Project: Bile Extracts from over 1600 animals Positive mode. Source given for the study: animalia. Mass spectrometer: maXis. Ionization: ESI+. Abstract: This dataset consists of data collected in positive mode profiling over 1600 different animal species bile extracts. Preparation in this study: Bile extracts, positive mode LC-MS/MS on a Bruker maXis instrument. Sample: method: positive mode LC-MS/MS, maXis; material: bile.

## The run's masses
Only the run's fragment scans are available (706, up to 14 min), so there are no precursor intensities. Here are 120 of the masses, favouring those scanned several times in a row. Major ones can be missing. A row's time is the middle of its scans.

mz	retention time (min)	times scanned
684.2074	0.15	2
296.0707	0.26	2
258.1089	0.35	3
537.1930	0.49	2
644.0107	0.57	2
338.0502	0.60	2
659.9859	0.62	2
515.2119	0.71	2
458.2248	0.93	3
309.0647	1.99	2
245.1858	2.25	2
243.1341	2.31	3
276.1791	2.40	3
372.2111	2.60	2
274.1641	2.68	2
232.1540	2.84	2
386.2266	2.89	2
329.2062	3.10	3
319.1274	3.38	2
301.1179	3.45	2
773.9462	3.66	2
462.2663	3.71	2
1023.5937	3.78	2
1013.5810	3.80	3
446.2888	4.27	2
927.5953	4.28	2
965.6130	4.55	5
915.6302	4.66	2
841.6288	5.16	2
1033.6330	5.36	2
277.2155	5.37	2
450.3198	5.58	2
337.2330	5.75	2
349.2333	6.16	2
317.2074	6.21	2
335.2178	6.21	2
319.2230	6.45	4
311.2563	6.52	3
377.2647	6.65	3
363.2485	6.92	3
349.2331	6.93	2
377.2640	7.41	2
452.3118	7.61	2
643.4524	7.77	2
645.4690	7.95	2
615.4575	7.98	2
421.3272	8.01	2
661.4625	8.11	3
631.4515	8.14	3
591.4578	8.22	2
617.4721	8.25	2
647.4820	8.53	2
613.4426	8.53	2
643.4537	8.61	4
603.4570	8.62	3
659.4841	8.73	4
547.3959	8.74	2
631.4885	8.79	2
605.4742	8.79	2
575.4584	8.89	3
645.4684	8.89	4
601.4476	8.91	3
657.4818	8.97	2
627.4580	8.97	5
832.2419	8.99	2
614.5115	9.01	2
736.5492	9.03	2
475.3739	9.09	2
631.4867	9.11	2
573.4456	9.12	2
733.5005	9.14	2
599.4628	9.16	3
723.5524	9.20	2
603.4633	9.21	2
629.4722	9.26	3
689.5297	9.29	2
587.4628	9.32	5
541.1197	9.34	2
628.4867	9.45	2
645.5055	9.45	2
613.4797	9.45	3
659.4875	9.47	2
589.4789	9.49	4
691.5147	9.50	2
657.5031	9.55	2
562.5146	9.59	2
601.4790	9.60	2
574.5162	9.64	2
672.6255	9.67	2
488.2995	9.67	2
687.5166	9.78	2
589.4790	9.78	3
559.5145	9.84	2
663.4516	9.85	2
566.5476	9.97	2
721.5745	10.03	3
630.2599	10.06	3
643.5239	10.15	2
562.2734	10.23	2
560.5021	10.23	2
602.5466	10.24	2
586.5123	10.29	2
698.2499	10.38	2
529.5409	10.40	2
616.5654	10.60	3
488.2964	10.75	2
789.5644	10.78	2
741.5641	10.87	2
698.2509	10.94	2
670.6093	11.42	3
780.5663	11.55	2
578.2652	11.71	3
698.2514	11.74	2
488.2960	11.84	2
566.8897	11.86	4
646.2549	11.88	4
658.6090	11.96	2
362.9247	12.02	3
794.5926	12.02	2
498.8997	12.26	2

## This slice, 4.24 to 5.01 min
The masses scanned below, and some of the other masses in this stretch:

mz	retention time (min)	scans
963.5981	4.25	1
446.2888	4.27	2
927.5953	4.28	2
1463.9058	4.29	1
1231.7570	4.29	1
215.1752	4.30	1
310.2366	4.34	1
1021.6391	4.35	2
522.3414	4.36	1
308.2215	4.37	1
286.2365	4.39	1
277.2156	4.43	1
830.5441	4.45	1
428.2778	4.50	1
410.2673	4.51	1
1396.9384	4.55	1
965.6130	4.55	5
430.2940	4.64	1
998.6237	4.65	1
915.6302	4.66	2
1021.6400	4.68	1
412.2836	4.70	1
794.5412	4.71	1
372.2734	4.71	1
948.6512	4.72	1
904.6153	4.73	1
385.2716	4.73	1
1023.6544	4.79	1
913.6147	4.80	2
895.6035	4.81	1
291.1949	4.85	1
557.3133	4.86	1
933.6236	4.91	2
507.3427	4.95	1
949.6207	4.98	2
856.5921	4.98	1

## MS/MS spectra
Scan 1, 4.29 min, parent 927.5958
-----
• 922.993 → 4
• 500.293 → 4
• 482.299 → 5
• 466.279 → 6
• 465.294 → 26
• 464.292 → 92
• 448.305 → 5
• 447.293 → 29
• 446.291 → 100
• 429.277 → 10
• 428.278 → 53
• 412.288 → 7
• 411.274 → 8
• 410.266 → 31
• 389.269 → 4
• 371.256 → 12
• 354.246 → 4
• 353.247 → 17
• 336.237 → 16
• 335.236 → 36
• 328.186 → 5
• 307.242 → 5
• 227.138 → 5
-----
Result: Best ion formula, uncertain: C52H83N2O12+. (p = 0.86). Class: Steroids and steroid derivatives.
Peak assignments:
m/z 500.293 C36H38NO+
m/z 466.279 C25H40NO7+
m/z 448.305 C26H42NO5+
m/z 446.291 C26H40NO5+
m/z 428.278 C26H38NO4+
m/z 411.274 C23H39O6+
m/z 389.269 C24H37O4+
m/z 353.247 C24H33O2+
m/z 335.236 C24H31O+
m/z 307.242 C23H31+
m/z 227.138 C11H19N2O3+

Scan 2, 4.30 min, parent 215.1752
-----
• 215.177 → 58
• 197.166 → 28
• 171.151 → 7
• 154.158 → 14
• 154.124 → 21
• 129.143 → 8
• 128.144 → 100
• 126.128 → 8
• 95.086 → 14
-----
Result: Ion C11H23N2O2+, likely [M+H]+ of C11H22N2O2; structure open. (p = 0.74).
Peak assignments:
m/z 215.177 C11H23N2O2+ (precursor)
m/z 197.166 C11H21N2O+ (H2O lost)
m/z 154.158 C10H20N+ (CH3NO2 lost)
m/z 154.124 C9H16NO+ (C2H7NO lost)
m/z 128.144 C8H18N+ (C3H5NO2 lost)
m/z 126.128 C8H16N+ (C3H7NO2 lost)
m/z 95.086 C7H11+

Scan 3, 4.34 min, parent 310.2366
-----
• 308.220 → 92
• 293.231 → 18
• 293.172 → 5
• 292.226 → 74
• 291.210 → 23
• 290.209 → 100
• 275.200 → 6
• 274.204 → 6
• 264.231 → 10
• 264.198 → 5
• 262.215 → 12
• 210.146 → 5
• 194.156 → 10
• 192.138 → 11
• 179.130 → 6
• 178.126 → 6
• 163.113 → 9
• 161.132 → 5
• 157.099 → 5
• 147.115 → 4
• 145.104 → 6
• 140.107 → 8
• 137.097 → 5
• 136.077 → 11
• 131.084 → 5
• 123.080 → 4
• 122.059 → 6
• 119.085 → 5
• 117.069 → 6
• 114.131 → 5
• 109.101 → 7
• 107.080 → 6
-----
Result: Ion C18H32NO3+, likely [M+H]+ of C18H31NO3; structure open.

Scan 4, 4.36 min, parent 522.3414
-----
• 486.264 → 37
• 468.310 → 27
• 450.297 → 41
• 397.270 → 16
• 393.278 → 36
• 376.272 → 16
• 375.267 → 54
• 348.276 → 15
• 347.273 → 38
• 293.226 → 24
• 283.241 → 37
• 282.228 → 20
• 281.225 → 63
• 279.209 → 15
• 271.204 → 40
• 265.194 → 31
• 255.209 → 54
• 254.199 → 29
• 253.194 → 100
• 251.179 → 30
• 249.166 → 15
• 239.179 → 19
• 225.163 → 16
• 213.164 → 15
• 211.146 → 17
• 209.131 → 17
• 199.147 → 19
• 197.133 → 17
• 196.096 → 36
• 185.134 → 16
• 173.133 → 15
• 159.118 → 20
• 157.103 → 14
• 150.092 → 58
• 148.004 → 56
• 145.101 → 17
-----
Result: Best ion formula, uncertain: C29H48NO7+. This spectrum alone may not be enough to confirm it. (p = 0.67).
Peak assignments:
m/z 468.310 C29H42NO4+ (3 H2O lost)
m/z 397.270 C26H37O3+
m/z 393.278 C27H37O2+
m/z 375.267 C27H35O+
m/z 347.273 C26H35+
m/z 283.241 C21H31+
m/z 281.225 C21H29+
m/z 279.209 C21H27+
m/z 271.204 C19H27O+
m/z 265.194 C20H25+
m/z 255.209 C19H27+
m/z 253.194 C19H25+
m/z 251.179 C19H23+
m/z 239.179 C18H23+
m/z 225.163 C17H21+
m/z 213.164 C16H21+
m/z 211.146 C16H19+
m/z 209.131 C16H17+
m/z 199.147 C15H19+
m/z 197.133 C15H17+
m/z 196.096 C10H14NO3+
m/z 185.134 C14H17+
m/z 173.133 C13H17+
m/z 159.118 C12H15+
m/z 150.092 C9H12NO+
m/z 145.101 C11H13+

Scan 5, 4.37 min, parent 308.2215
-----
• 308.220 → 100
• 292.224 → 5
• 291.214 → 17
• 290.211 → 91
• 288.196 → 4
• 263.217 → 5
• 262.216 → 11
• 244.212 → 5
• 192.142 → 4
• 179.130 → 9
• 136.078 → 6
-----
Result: Ion C18H30NO3+, likely [M+H]+ of C18H29NO3; structure open. (p = 0.95).
Peak assignments:
m/z 308.220 C18H30NO3+ (precursor)
m/z 290.211 C18H28NO2+ (H2O lost)
m/z 262.216 C17H28NO+ (CH2O2 lost)

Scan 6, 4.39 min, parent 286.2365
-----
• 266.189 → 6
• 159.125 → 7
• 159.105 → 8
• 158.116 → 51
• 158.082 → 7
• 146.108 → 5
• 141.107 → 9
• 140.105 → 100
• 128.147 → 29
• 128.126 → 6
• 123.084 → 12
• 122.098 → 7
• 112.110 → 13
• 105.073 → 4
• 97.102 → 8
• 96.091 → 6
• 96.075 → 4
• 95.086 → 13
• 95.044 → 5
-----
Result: Best ion formula, uncertain: C16H32NO3+. Some main peaks are unassigned, so the spectrum may be mixed.

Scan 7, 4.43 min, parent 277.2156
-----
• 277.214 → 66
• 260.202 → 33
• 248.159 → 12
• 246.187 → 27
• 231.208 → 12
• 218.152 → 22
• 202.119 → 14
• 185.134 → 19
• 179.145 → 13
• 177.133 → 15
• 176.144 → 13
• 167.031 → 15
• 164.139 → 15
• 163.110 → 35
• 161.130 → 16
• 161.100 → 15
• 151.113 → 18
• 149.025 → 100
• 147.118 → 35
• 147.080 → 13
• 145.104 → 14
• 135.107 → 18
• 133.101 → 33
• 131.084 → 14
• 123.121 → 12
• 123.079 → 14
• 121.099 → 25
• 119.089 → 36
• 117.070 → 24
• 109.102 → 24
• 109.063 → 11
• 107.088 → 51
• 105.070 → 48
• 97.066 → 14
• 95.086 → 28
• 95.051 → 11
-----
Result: Composition C18H29O2+; not identified further. Some main peaks are unassigned, so the spectrum may be mixed.

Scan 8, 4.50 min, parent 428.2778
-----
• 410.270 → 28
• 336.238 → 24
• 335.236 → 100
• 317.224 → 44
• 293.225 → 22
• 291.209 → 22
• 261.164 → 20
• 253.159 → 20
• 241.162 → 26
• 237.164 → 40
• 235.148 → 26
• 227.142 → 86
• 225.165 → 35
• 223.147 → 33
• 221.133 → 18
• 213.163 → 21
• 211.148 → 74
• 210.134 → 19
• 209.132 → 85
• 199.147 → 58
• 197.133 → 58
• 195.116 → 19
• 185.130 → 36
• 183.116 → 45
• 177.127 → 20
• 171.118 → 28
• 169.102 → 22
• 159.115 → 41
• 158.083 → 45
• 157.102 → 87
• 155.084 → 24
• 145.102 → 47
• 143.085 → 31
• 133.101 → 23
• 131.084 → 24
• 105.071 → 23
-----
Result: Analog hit: glycocholic acid | CC(CCC(=O)NCC(=O)O)C1CCC2C3C(O)CC4CC(O)CCC4(C)C3CC(O)C12C | [M+H-2H2O]+ | delta -2.0157 | -H2. That gives C26H38NO4+. The link is tentative.
Peak assignments:
m/z 410.270 C26H36NO3+ (H2O lost)
m/z 335.236 C24H31O+ (C2H7NO3 lost)
m/z 317.224 C24H29+
m/z 293.225 C22H29+
m/z 291.209 C22H27+
m/z 237.164 C18H21+
m/z 235.148 C18H19+
m/z 227.142 C16H19O+
m/z 225.165 C17H21+
m/z 223.147 C17H19+
m/z 221.133 C17H17+
m/z 213.163 C16H21+
m/z 211.148 C16H19+
m/z 209.132 C16H17+
m/z 199.147 C15H19+
m/z 197.133 C15H17+
m/z 195.116 C15H15+
m/z 183.116 C14H15+
m/z 171.118 C13H15+
m/z 169.102 C13H13+
m/z 157.102 C12H13+
m/z 155.084 C12H11+
m/z 145.102 C11H13+
m/z 143.085 C11H11+
m/z 133.101 C10H13+
m/z 131.084 C10H11+

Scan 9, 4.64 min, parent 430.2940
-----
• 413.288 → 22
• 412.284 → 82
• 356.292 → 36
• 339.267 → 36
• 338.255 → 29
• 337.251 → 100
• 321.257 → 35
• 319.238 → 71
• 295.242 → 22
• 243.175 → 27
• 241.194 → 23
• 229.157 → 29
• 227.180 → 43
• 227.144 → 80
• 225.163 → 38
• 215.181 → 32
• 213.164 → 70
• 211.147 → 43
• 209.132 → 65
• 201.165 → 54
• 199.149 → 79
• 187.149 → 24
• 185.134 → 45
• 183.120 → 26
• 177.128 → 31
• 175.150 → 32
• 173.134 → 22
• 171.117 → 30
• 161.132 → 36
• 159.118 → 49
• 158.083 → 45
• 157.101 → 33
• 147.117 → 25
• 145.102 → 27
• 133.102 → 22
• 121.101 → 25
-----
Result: Composition C26H40NO4+; not identified further. (p = 1.00). Class: Steroids and steroid derivatives.
Peak assignments:
m/z 412.284 C26H38NO3+ (H2O lost)
m/z 339.267 C24H35O+ (C2H5NO3 lost)
m/z 337.251 C24H33O+ (C2H7NO3 lost)
m/z 321.257 C24H33+
m/z 295.242 C22H31+
m/z 243.175 C17H23O+
m/z 241.194 C18H25+
m/z 229.157 C16H21O+
m/z 227.180 C17H23+
m/z 227.144 C16H19O+
m/z 225.163 C17H21+
m/z 215.181 C16H23+
m/z 213.164 C16H21+
m/z 211.147 C16H19+
m/z 209.132 C16H17+
m/z 201.165 C15H21+
m/z 199.149 C15H19+
m/z 187.149 C14H19+
m/z 185.134 C14H17+
m/z 177.128 C12H17O+
m/z 175.150 C13H19+
m/z 173.134 C13H17+
m/z 171.117 C13H15+
m/z 161.132 C12H17+
m/z 159.118 C12H15+
m/z 157.101 C12H13+
m/z 147.117 C11H15+
m/z 145.102 C11H13+
m/z 133.102 C10H13+
m/z 121.101 C9H13+

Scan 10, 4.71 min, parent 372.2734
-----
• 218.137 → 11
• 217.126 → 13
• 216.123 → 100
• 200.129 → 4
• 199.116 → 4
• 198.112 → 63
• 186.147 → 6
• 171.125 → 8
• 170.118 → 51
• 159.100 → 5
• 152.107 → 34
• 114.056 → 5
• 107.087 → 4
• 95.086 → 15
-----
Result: Best ion formula, uncertain: C20H38NO5+. (p = 0.59).
Peak assignments:
m/z 216.123 C10H18NO4+
m/z 200.129 C10H18NO3+
m/z 198.112 C10H16NO3+
m/z 170.118 C9H16NO2+
m/z 152.107 C9H14NO+
m/z 114.056 C5H8NO2+
m/z 107.087 C8H11+
m/z 95.086 C7H11+

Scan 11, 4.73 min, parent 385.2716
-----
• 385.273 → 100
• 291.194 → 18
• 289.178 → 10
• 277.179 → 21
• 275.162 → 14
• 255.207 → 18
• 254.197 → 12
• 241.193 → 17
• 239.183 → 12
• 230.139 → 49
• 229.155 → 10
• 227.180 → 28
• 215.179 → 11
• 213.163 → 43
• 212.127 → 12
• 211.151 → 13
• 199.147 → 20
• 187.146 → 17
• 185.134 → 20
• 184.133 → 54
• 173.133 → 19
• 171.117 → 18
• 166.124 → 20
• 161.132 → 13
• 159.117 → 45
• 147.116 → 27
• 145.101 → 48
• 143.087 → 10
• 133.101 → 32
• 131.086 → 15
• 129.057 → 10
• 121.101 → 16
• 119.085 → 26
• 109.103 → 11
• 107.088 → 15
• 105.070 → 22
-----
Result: Best ion formula, uncertain: C25H37O3+. (p = 0.77).
Peak assignments:
m/z 385.273 C25H37O3+ (precursor)
m/z 291.194 C18H27O3+ (C7H10 lost)
m/z 289.178 C18H25O3+ (C7H12 lost)
m/z 277.179 C17H25O3+
m/z 275.162 C17H23O3+
m/z 241.193 C18H25+
m/z 227.180 C17H23+
m/z 215.179 C16H23+
m/z 213.163 C16H21+
m/z 199.147 C15H19+
m/z 173.133 C13H17+
m/z 171.117 C13H15+
m/z 161.132 C12H17+
m/z 159.117 C12H15+
m/z 147.116 C11H15+
m/z 145.101 C11H13+
m/z 133.101 C10H13+
m/z 131.086 C10H11+
m/z 121.101 C9H13+
m/z 119.085 C9H11+
m/z 105.070 C8H9+

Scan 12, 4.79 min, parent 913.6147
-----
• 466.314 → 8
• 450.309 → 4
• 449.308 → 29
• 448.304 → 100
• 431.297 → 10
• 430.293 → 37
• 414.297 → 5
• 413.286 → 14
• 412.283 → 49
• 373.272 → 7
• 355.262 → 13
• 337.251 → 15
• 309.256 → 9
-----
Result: Best ion formula, uncertain: C52H85N2O11+. Another ion of the same compound would help confirm this. (p = 0.59).
Peak assignments:
m/z 430.293 C26H40NO4+
m/z 412.283 C26H38NO3+

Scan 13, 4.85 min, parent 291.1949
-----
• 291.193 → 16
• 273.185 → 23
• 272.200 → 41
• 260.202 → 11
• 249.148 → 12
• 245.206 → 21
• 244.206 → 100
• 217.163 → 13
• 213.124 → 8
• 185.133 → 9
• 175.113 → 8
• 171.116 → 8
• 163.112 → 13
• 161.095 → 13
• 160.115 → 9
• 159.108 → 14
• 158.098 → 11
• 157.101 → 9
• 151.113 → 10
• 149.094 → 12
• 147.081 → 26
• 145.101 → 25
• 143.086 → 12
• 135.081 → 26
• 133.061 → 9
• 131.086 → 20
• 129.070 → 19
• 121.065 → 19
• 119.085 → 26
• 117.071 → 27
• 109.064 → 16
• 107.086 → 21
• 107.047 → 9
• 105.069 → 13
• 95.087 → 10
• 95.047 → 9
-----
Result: Composition C18H27O3+; not identified further. (p = 0.95).
Peak assignments:
m/z 291.193 C18H27O3+ (precursor)
m/z 273.185 C18H25O2+ (H2O lost)
m/z 249.148 C15H21O3+ (C3H6 lost)
m/z 185.133 C14H17+
m/z 175.113 C12H15O+
m/z 171.116 C13H15+
m/z 163.112 C11H15O+
m/z 161.095 C11H13O+
m/z 157.101 C12H13+
m/z 147.081 C10H11O+
m/z 145.101 C11H13+
m/z 143.086 C11H11+
m/z 135.081 C9H11O+
m/z 131.086 C10H11+
m/z 129.070 C10H9+
m/z 121.065 C8H9O+
m/z 119.085 C9H11+
m/z 117.071 C9H9+
m/z 109.064 C7H9O+
m/z 107.086 C8H11+
m/z 105.069 C8H9+
m/z 95.087 C7H11+

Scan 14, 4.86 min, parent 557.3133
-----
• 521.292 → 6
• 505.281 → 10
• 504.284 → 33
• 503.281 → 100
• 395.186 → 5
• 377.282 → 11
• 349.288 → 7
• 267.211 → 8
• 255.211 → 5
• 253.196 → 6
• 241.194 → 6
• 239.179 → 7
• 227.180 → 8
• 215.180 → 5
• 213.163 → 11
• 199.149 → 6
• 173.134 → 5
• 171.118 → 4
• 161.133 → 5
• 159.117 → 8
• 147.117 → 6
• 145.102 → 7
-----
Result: Best ion formula, uncertain: C29H49O8S+. Another ion of the same compound would help confirm this. (p = 0.72).
Peak assignments:
m/z 521.292 C29H45O6S+ (2 H2O lost)
m/z 505.281 C25H45O8S+ (C4H4 lost)
m/z 503.281 C29H43O5S+ (3 H2O lost)
m/z 395.186 C21H31O5S+
m/z 377.282 C27H37O+
m/z 349.288 C26H37+
m/z 267.211 C20H27+
m/z 255.211 C19H27+
m/z 253.196 C19H25+
m/z 241.194 C18H25+
m/z 239.179 C18H23+
m/z 227.180 C17H23+
m/z 215.180 C16H23+
m/z 213.163 C16H21+
m/z 199.149 C15H19+
m/z 173.134 C13H17+
m/z 171.118 C13H15+
m/z 161.133 C12H17+
m/z 159.117 C12H15+
m/z 147.117 C11H15+
m/z 145.102 C11H13+

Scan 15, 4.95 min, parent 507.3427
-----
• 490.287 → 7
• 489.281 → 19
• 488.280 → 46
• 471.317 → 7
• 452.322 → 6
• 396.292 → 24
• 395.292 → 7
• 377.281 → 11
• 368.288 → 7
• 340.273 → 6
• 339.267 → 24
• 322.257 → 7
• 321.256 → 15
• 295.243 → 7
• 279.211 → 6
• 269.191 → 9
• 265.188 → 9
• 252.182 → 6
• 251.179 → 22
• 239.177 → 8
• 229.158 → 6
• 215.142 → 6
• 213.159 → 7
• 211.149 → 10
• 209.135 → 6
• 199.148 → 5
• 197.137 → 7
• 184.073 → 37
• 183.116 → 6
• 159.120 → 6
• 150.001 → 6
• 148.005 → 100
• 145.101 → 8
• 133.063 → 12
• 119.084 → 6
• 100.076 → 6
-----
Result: Low-mass fragments fit 145.101 C11H13+.

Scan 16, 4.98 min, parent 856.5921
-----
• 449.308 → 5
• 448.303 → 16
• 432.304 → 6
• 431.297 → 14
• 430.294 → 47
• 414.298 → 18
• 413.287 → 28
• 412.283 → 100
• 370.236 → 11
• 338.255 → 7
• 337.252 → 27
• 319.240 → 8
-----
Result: [M+H]+ of C50H81NO10; a weak lead is CC(CCC(=O)OC1CCC2(C)C(C1)CC(O)C1C2CC(O)C2(C)C(C(C)CCC(=O)NCC(=O)O)CCC12)C1CCC2C3C(O)CC4CC(O)CCC4(C)C3CC(O)C12C or something close to it. (p = 0.52). Class: Steroids and steroid derivatives.
Structure candidates for C50H81NO10 [M+H]+, most likely first:
CC(CCC(=O)OC1CCC2(C)C(C1)CC(O)C1C2CC(O)C2(C)C(C(C)CCC(=O)NCC(=O)O)CCC12)C1CCC2C3C(O)CC4CC(O)CCC4(C)C3CC(O)C12C (0.29)
CC(CCC(=O)NCC(=O)OC1CCC2(C)C(C1)CC(O)C1C2CC(O)C2(C)C(C(C)CCC(=O)O)CCC12)C1CCC2C3C(O)CC4CC(O)CCC4(C)C3CC(O)C12C (0.25)
something else (0.46)
Peak assignments:
m/z 430.294 C26H40NO4+
m/z 414.298 C26H40NO3+
m/z 412.283 C26H38NO3+
m/z 370.236 C23H32NO3+
m/z 337.252 C24H33O+
m/z 319.240 C24H31+

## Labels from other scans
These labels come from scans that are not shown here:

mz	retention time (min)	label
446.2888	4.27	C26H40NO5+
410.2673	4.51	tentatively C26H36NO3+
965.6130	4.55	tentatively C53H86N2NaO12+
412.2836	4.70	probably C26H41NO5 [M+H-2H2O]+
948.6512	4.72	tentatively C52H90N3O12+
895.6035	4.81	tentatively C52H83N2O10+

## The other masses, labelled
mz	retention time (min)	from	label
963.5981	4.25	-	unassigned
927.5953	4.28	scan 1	tentatively C52H83N2O12+
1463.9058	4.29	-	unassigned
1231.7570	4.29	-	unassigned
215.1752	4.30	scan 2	probably C11H22N2O2 [M+H]+
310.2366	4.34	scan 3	probably C18H31NO3 [M+H]+
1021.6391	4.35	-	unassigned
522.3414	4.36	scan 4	tentatively C29H48NO7+
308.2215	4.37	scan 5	probably C18H29NO3 [M+H]+
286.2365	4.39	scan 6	tentatively C16H32NO3+ (the spectrum may be mixed)
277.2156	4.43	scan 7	probably C18H29O2+ (the spectrum may be mixed)
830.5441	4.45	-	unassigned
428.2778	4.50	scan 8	C26H38NO4+
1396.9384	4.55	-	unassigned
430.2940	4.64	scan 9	C26H40NO4+
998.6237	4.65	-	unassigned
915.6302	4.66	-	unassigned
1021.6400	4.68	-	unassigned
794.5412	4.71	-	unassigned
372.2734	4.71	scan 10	tentatively C20H38NO5+
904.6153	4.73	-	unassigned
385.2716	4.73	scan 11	tentatively C25H37O3+
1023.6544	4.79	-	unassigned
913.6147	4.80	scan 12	tentatively C52H85N2O11+
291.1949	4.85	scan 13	C18H27O3+
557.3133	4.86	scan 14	tentatively C29H49O8S+
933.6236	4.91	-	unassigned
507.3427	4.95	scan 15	unassigned
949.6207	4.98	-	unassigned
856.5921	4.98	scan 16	tentatively CC(CCC(=O)OC1CCC2(C)C(C1)CC(O)C1C2CC(O)C2(C)C(C(C)CCC(=O)NCC(=O)O)CCC12)C1CCC2C3C(O)CC4CC(O)CCC4(C)C3CC(O)C12C or an isomer, C50H81NO10 [M+H]+